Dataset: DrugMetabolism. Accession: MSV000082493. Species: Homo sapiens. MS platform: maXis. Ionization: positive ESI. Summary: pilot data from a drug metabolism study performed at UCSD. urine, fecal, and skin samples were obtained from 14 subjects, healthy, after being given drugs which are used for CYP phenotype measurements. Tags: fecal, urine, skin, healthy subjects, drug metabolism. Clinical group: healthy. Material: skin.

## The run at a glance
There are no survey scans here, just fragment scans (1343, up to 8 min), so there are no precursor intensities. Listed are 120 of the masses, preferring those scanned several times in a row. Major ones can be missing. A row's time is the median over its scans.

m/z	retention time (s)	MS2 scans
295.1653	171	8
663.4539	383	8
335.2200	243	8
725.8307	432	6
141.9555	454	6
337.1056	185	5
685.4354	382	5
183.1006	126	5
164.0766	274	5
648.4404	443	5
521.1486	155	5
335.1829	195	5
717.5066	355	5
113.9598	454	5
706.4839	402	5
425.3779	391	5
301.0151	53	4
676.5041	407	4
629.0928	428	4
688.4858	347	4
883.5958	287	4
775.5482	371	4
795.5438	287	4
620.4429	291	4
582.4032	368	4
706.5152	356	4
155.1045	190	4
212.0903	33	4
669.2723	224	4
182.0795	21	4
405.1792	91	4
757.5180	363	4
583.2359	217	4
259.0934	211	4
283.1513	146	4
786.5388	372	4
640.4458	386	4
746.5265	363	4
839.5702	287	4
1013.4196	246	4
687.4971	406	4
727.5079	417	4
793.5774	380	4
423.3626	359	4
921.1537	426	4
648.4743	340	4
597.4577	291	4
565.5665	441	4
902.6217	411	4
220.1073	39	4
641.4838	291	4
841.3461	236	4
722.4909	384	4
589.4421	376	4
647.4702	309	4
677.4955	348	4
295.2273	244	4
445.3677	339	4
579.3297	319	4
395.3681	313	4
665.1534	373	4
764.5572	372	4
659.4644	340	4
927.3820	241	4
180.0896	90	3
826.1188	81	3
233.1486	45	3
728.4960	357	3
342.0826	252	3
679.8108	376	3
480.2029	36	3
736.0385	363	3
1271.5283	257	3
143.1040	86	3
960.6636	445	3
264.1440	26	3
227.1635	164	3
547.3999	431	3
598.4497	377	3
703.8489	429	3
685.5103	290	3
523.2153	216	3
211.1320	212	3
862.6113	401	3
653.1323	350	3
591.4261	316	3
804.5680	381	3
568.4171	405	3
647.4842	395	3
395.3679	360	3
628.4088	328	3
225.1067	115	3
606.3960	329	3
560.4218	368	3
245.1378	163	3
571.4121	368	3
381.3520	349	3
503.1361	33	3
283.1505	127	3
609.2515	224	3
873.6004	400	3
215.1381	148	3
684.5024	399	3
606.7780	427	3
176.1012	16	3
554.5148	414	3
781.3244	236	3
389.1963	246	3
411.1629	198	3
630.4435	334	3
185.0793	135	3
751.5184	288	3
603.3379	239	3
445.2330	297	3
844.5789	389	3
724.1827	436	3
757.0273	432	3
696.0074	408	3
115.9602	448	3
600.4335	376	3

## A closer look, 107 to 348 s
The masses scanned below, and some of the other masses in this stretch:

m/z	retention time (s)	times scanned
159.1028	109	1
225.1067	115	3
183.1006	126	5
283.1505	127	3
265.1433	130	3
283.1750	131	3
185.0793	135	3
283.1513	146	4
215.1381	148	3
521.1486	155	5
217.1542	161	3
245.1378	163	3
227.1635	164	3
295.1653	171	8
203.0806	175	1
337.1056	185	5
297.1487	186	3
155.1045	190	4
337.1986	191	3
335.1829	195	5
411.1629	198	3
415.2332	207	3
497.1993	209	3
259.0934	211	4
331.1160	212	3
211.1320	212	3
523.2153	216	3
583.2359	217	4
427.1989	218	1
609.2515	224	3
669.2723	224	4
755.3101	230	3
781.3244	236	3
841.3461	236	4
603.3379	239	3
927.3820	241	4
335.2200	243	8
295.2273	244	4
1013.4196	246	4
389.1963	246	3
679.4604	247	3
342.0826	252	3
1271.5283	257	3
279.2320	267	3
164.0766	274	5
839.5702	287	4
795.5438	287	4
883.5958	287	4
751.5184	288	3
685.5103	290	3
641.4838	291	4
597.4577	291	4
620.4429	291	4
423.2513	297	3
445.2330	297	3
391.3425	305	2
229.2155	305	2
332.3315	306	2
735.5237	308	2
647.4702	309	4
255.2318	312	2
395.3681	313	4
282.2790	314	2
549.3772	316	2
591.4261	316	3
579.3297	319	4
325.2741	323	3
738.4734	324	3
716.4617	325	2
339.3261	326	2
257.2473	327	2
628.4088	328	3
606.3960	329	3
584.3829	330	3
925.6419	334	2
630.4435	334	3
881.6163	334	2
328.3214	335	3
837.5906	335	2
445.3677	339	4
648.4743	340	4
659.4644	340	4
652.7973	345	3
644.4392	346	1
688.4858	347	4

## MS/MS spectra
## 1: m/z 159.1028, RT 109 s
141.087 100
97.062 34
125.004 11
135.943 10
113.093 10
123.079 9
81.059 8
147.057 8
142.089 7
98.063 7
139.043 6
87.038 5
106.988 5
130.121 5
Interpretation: Ion formula probably C8H15O3+. This scan alone may not settle the call. Much of the strong signal is not assigned to this ion.

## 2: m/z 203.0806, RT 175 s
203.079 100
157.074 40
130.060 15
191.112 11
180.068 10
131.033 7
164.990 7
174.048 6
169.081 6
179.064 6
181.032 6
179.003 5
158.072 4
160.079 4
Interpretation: Ion formula C11H11N2O2+; adduct and structure open. This scan alone may not settle the call.

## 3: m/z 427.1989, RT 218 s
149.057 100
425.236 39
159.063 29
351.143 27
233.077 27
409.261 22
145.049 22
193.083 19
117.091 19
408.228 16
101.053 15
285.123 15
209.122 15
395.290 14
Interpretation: Ion formula probably C25H28N2NaO3+. Another ion of the same compound would help confirm this. (p = 0.88).
Peaks: m/z 351.143 C22H20N2NaO+ | m/z 193.083 C9H14NaO3+ | m/z 149.057 C7H10NaO2+ | m/z 117.091 C6H13O2+

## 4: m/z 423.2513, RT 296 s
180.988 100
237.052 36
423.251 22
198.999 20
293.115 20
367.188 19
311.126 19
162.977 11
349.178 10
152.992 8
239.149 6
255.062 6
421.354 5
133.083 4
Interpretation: [M+H]+ of C20H39O7P, probably dibutyl 2-dibutoxyphosphorylbutanedioate, CCCCOC(=O)CC(C(=O)OCCCC)P(=O)(OCCCC)OCCCC. (p = 0.76).
Ranked candidates for C20H39O7P [M+H]+: dibutyl 2-dibutoxyphosphorylbutanedioate, CCCCOC(=O)CC(C(=O)OCCCC)P(=O)(OCCCC)OCCCC (76%) | something else (24%)
Peaks: m/z 423.251 precursor | m/z 367.188 C16H32O7P+ | m/z 349.178 C16H30O6P+ | m/z 311.126 C12H24O7P+ | m/z 293.115 C12H22O6P+ | m/z 255.062 C8H16O7P+ | m/z 237.052 C8H14O6P+ | m/z 198.999 C4H8O7P+ | m/z 180.988 C4H6O6P+ | m/z 162.977 C4H4O5P+

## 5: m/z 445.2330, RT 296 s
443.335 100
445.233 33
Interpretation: Elutes with scan 4, and together they fit one molecule, C20H39O7P, as [M+H]+ there and [M+Na]+ here. So this ion is probably C20H39NaO7P+.

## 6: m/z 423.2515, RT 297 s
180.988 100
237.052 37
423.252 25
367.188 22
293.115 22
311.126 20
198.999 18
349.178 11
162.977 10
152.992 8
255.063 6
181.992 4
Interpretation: [M+H]+ of C20H39O7P, probably dibutyl 2-dibutoxyphosphorylbutanedioate, CCCCOC(=O)CC(C(=O)OCCCC)P(=O)(OCCCC)OCCCC. (p = 0.76).
Ranked candidates for C20H39O7P [M+H]+: dibutyl 2-dibutoxyphosphorylbutanedioate, CCCCOC(=O)CC(C(=O)OCCCC)P(=O)(OCCCC)OCCCC (76%) | something else (24%)
Peaks: m/z 423.252 precursor | m/z 367.188 C16H32O7P+ | m/z 349.178 C16H30O6P+ | m/z 311.126 C12H24O7P+ | m/z 293.115 C12H22O6P+ | m/z 255.063 C8H16O7P+ | m/z 237.052 C8H14O6P+ | m/z 198.999 C4H8O7P+ | m/z 180.988 C4H6O6P+ | m/z 162.977 C4H4O5P+

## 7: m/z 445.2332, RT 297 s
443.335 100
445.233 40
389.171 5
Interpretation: Comes out with scan 4, and the two masses fit one molecule, C20H39O7P, as [M+H]+ there and [M+Na]+ here. The ion is then C20H39NaO7P+.

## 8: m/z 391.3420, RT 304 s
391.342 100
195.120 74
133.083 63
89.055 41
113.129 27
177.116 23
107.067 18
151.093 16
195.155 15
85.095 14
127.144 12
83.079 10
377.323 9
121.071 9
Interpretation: Ion formula probably C22H47O5+. This scan alone may not settle the call. Much of the strong signal is not assigned to this ion.

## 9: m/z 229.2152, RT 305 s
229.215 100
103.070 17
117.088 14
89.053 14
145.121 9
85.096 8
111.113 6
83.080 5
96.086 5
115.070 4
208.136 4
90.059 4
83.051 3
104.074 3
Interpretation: Ion formula C14H29O2+; adduct and structure open. This scan alone may not settle the call.

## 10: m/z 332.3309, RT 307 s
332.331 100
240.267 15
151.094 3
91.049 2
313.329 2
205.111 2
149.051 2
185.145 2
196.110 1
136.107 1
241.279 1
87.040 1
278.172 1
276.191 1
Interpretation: Likely Benzyl-dimethyl-tetradecylammonium, CCCCCCCCCCCCCC[N+](C)(C)Cc1ccccc1 or a close isomer (C23H42N, [M]+). (p = 0.74). Likely class: Benzene and substituted derivatives.
Ranked candidates: Benzyl-dimethyl-tetradecylammonium, CCCCCCCCCCCCCC[N+](C)(C)Cc1ccccc1 as [M]+ (39%) | N-benzylhexadecan-1-amine, CCCCCCCCCCCCCCCCNCc1ccccc1 as [M+H]+ (6%) | Piptamine(antibiotic), CCCCCCCCCCCCCCCN(C)Cc1ccccc1 as [M+H]+ (4%) | something else (51%)
Peaks: m/z 332.331 precursor | m/z 240.267 C16H34N+

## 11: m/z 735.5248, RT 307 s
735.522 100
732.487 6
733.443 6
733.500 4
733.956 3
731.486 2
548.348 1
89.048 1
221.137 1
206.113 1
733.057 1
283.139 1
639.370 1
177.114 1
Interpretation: Ion formula probably C37H76NaO12+. Another ion of the same compound would help confirm this.

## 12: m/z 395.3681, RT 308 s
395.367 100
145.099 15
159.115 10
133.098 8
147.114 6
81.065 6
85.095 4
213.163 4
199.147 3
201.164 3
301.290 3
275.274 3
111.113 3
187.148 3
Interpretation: Ion formula probably C29H47+.

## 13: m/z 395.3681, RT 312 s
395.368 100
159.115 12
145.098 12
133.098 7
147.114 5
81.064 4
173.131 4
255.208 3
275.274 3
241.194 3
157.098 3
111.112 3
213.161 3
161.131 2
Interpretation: Ion formula probably C29H47+.

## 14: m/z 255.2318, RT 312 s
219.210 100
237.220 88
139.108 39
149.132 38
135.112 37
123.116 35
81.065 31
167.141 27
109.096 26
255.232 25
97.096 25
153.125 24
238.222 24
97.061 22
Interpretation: Ion formula C16H31O2+; adduct and structure open. Much of the strong signal is not assigned to this ion.

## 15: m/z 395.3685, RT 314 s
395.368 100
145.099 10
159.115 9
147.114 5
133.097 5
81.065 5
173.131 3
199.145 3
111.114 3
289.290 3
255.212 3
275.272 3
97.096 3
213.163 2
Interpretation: Ion formula probably C29H47+.

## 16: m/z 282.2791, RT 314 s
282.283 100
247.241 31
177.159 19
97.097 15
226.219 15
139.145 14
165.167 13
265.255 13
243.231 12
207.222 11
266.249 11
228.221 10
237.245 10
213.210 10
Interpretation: Precursor loses H2O + NH3 to 247.241.

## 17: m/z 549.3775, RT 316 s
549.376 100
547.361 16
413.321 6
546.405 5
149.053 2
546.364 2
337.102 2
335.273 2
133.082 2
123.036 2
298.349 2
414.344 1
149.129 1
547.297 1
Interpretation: Ion formula probably C32H53O7+.

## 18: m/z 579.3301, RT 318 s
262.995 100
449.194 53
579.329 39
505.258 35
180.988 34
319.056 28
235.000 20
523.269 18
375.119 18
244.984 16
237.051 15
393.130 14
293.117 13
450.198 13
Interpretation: Ion formula probably C28H52O10P+. (p = 0.67).
Peaks: m/z 579.329 precursor | m/z 523.269 C24H44O10P+ | m/z 505.258 C24H42O9P+ | m/z 449.194 C20H34O9P+ | m/z 393.130 C16H26O9P+ | m/z 293.117 C19H17O3+ | m/z 244.984 C8H6O7P+ | m/z 180.988 C4H6O6P+

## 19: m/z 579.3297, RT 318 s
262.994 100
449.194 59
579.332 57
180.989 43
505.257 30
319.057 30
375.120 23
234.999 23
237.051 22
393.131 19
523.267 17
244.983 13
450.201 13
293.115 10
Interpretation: Ion formula probably C28H52O10P+. (p = 0.67).
Peaks: m/z 579.332 precursor | m/z 523.267 C24H44O10P+ | m/z 505.257 C24H42O9P+ | m/z 449.194 C20H34O9P+ | m/z 393.131 C16H26O9P+ | m/z 244.983 C8H6O7P+ | m/z 234.999 C7H8O7P+ | m/z 180.989 C4H6O6P+

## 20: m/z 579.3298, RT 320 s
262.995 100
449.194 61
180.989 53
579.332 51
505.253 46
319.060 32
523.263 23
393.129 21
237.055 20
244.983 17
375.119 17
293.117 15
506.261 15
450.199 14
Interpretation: Ion formula probably C28H52O10P+. (p = 0.67).
Peaks: m/z 579.332 precursor | m/z 523.263 C24H44O10P+ | m/z 505.253 C24H42O9P+ | m/z 449.194 C20H34O9P+ | m/z 393.129 C16H26O9P+ | m/z 293.117 C19H17O3+ | m/z 244.983 C8H6O7P+ | m/z 237.055 C15H9O3+ | m/z 180.989 C4H6O6P+

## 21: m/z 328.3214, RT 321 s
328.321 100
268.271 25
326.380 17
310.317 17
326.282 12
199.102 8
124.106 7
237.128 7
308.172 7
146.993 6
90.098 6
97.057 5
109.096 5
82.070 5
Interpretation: Ion formula probably C20H42NO2+.

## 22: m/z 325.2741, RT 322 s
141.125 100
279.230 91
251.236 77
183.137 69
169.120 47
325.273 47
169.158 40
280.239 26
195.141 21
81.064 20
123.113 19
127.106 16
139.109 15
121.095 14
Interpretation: C20H37O3+; most likely C20H36O3 as [M+H]+. No structure assigned. (p = 0.86).
Peaks: m/z 325.273 precursor | m/z 279.230 C18H31O2+ | m/z 251.236 C17H31O+ | m/z 183.137 C11H19O2+ | m/z 169.158 C11H21O+ | m/z 169.120 C10H17O2+ | m/z 141.125 C9H17O+

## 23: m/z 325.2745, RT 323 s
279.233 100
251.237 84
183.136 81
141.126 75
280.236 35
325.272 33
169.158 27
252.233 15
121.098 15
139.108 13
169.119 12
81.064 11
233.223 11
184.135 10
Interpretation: C20H37O3+; most likely C20H36O3 as [M+H]+. No structure assigned. (p = 0.87).
Peaks: m/z 325.272 precursor | m/z 279.233 C18H31O2+ | m/z 251.237 C17H31O+ | m/z 233.223 C17H29+ | m/z 183.136 C11H19O2+ | m/z 169.158 C11H21O+ | m/z 141.126 C9H17O+

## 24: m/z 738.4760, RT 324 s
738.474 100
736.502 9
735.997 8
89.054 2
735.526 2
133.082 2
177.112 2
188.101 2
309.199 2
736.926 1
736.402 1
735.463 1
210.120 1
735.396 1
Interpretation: No annotation.

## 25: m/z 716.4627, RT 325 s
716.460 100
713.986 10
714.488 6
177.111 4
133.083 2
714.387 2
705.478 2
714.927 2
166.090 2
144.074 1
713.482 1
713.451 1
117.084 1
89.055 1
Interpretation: Ion formula probably C34H70NO12S+. This scan alone may not settle the call.

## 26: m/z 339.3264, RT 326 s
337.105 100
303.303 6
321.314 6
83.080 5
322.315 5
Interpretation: Ion formula C22H43O2+; adduct and structure open. This scan alone may not settle the call. Much of the strong signal is not assigned to this ion.

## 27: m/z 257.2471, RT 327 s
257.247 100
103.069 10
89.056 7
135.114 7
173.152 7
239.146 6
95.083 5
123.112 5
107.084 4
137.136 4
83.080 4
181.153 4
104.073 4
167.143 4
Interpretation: Ion formula C16H33O2+; adduct and structure open. This scan alone may not settle the call.

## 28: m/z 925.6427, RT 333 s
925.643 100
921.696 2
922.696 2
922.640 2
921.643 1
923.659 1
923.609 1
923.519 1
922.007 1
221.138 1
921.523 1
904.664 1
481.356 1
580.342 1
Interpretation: Ion formula probably C46H94NaO16+. Another ion of the same compound would help confirm this.

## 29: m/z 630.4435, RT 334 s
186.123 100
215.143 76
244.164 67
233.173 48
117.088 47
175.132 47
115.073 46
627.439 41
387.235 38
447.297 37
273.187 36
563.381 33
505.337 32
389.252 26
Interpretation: Ion formula probably C36H60N3O6+. The call may need more than this one scan. (p = 0.52).
Peaks: m/z 563.381 C35H51N2O4+ | m/z 244.164 C11H22N3O3+ | m/z 233.173 C12H25O4+ | m/z 215.143 C15H19O+ | m/z 186.123 C8H16N3O2+ | m/z 175.132 C9H19O3+

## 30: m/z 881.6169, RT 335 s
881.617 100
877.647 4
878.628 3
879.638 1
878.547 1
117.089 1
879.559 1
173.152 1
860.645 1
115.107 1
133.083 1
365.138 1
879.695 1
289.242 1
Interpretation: Ion formula probably C44H90NaO15+. Another ion of the same compound would help confirm this.

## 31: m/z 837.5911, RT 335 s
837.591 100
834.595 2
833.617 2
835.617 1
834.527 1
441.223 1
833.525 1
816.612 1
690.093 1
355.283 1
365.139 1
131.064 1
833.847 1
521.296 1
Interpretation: Ion formula probably C42H86NaO14+. Another ion of the same compound would help confirm this.

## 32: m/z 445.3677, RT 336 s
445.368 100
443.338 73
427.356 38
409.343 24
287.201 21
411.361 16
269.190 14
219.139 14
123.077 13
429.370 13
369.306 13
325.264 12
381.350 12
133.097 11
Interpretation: Ion formula probably C29H49O3+.

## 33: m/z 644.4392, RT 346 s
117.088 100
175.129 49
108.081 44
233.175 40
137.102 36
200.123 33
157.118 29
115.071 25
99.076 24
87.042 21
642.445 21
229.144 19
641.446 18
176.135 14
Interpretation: Low-mass fragments fit 108.081 C7H10N+, 87.042 C4H7O2+.

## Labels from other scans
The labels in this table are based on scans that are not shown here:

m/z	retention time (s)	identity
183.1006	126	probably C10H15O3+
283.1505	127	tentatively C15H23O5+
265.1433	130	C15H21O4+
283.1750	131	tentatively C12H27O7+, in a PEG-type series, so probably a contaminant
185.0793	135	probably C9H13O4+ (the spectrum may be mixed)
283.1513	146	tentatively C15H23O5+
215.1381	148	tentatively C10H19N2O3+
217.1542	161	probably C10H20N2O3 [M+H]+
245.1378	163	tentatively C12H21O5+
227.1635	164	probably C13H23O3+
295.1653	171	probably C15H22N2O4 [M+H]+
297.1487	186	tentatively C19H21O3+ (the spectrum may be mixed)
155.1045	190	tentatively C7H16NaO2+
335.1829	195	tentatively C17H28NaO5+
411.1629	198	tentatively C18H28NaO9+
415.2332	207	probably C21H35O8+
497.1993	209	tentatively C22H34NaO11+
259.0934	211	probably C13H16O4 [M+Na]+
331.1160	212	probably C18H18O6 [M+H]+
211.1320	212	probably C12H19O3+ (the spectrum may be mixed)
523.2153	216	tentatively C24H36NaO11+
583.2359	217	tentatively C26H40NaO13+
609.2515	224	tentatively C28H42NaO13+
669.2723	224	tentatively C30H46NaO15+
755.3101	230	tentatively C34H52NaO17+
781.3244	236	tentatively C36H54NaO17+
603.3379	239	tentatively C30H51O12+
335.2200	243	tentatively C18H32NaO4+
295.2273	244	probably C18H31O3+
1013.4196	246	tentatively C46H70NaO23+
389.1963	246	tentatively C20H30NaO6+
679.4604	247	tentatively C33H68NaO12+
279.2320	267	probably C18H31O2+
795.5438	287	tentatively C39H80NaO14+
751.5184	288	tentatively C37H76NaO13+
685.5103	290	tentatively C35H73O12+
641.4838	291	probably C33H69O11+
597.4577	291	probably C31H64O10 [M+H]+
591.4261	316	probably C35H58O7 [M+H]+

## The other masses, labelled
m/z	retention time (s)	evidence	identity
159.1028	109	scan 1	tentatively C8H15O3+ (the spectrum may be mixed)
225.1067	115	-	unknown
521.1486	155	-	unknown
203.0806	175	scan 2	probably C11H11N2O2+
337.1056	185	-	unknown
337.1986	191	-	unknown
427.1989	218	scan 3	tentatively C25H28N2NaO3+
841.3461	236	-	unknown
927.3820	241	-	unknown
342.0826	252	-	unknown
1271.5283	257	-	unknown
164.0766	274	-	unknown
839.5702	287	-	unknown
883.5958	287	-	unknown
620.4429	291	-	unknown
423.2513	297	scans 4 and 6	likely dibutyl 2-dibutoxyphosphorylbutanedioate, C20H39O7P [M+H]+, usually a lab contaminant
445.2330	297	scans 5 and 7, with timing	probably [M+Na]+ of the molecule that gives 423.2513 (likely dibutyl 2-dibutoxyphosphorylbutanedioate), usually a lab contaminant
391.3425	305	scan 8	tentatively C22H47O5+ (the spectrum may be mixed)
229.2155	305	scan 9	probably C14H29O2+
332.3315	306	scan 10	likely Benzyl-dimethyl-tetradecylammonium or an isomer, C23H42N [M]+, usually a lab contaminant
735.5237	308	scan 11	tentatively C37H76NaO12+
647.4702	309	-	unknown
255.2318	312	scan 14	probably C16H31O2+ (the spectrum may be mixed)
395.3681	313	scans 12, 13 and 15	tentatively C29H47+
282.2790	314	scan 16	unknown
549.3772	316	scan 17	tentatively C32H53O7+
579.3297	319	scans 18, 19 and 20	tentatively C28H52O10P+
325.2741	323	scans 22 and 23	probably C20H36O3 [M+H]+
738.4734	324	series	likely a PEG-type polymer or detergent, one of a series with steps of C2H4O
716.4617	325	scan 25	tentatively C34H70NO12S+, in a PEG-type series, so probably a contaminant
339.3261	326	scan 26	probably C22H43O2+ (the spectrum may be mixed)
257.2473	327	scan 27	probably C16H33O2+
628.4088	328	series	likely a PEG-type polymer or detergent, one of a series with steps of C2H4O
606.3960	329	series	likely a PEG-type polymer or detergent, one of a series with steps of C2H4O
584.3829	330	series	likely a PEG-type polymer or detergent, one of a series with steps of C2H4O
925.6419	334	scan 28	tentatively C46H94NaO16+
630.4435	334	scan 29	tentatively C36H60N3O6+
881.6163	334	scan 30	tentatively C44H90NaO15+
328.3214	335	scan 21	tentatively C20H42NO2+
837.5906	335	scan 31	tentatively C42H86NaO14+
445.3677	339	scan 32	tentatively C29H49O3+
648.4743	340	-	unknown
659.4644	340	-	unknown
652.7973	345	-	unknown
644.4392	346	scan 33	unknown
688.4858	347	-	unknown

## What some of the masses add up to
- At 297 s, 2 masses probably come from one molecule, likely dibutyl 2-dibutoxyphosphorylbutanedioate (C20H39O7P), usually a lab contaminant: 423.2513 [M+H]+ and 445.2330 [M+Na]+.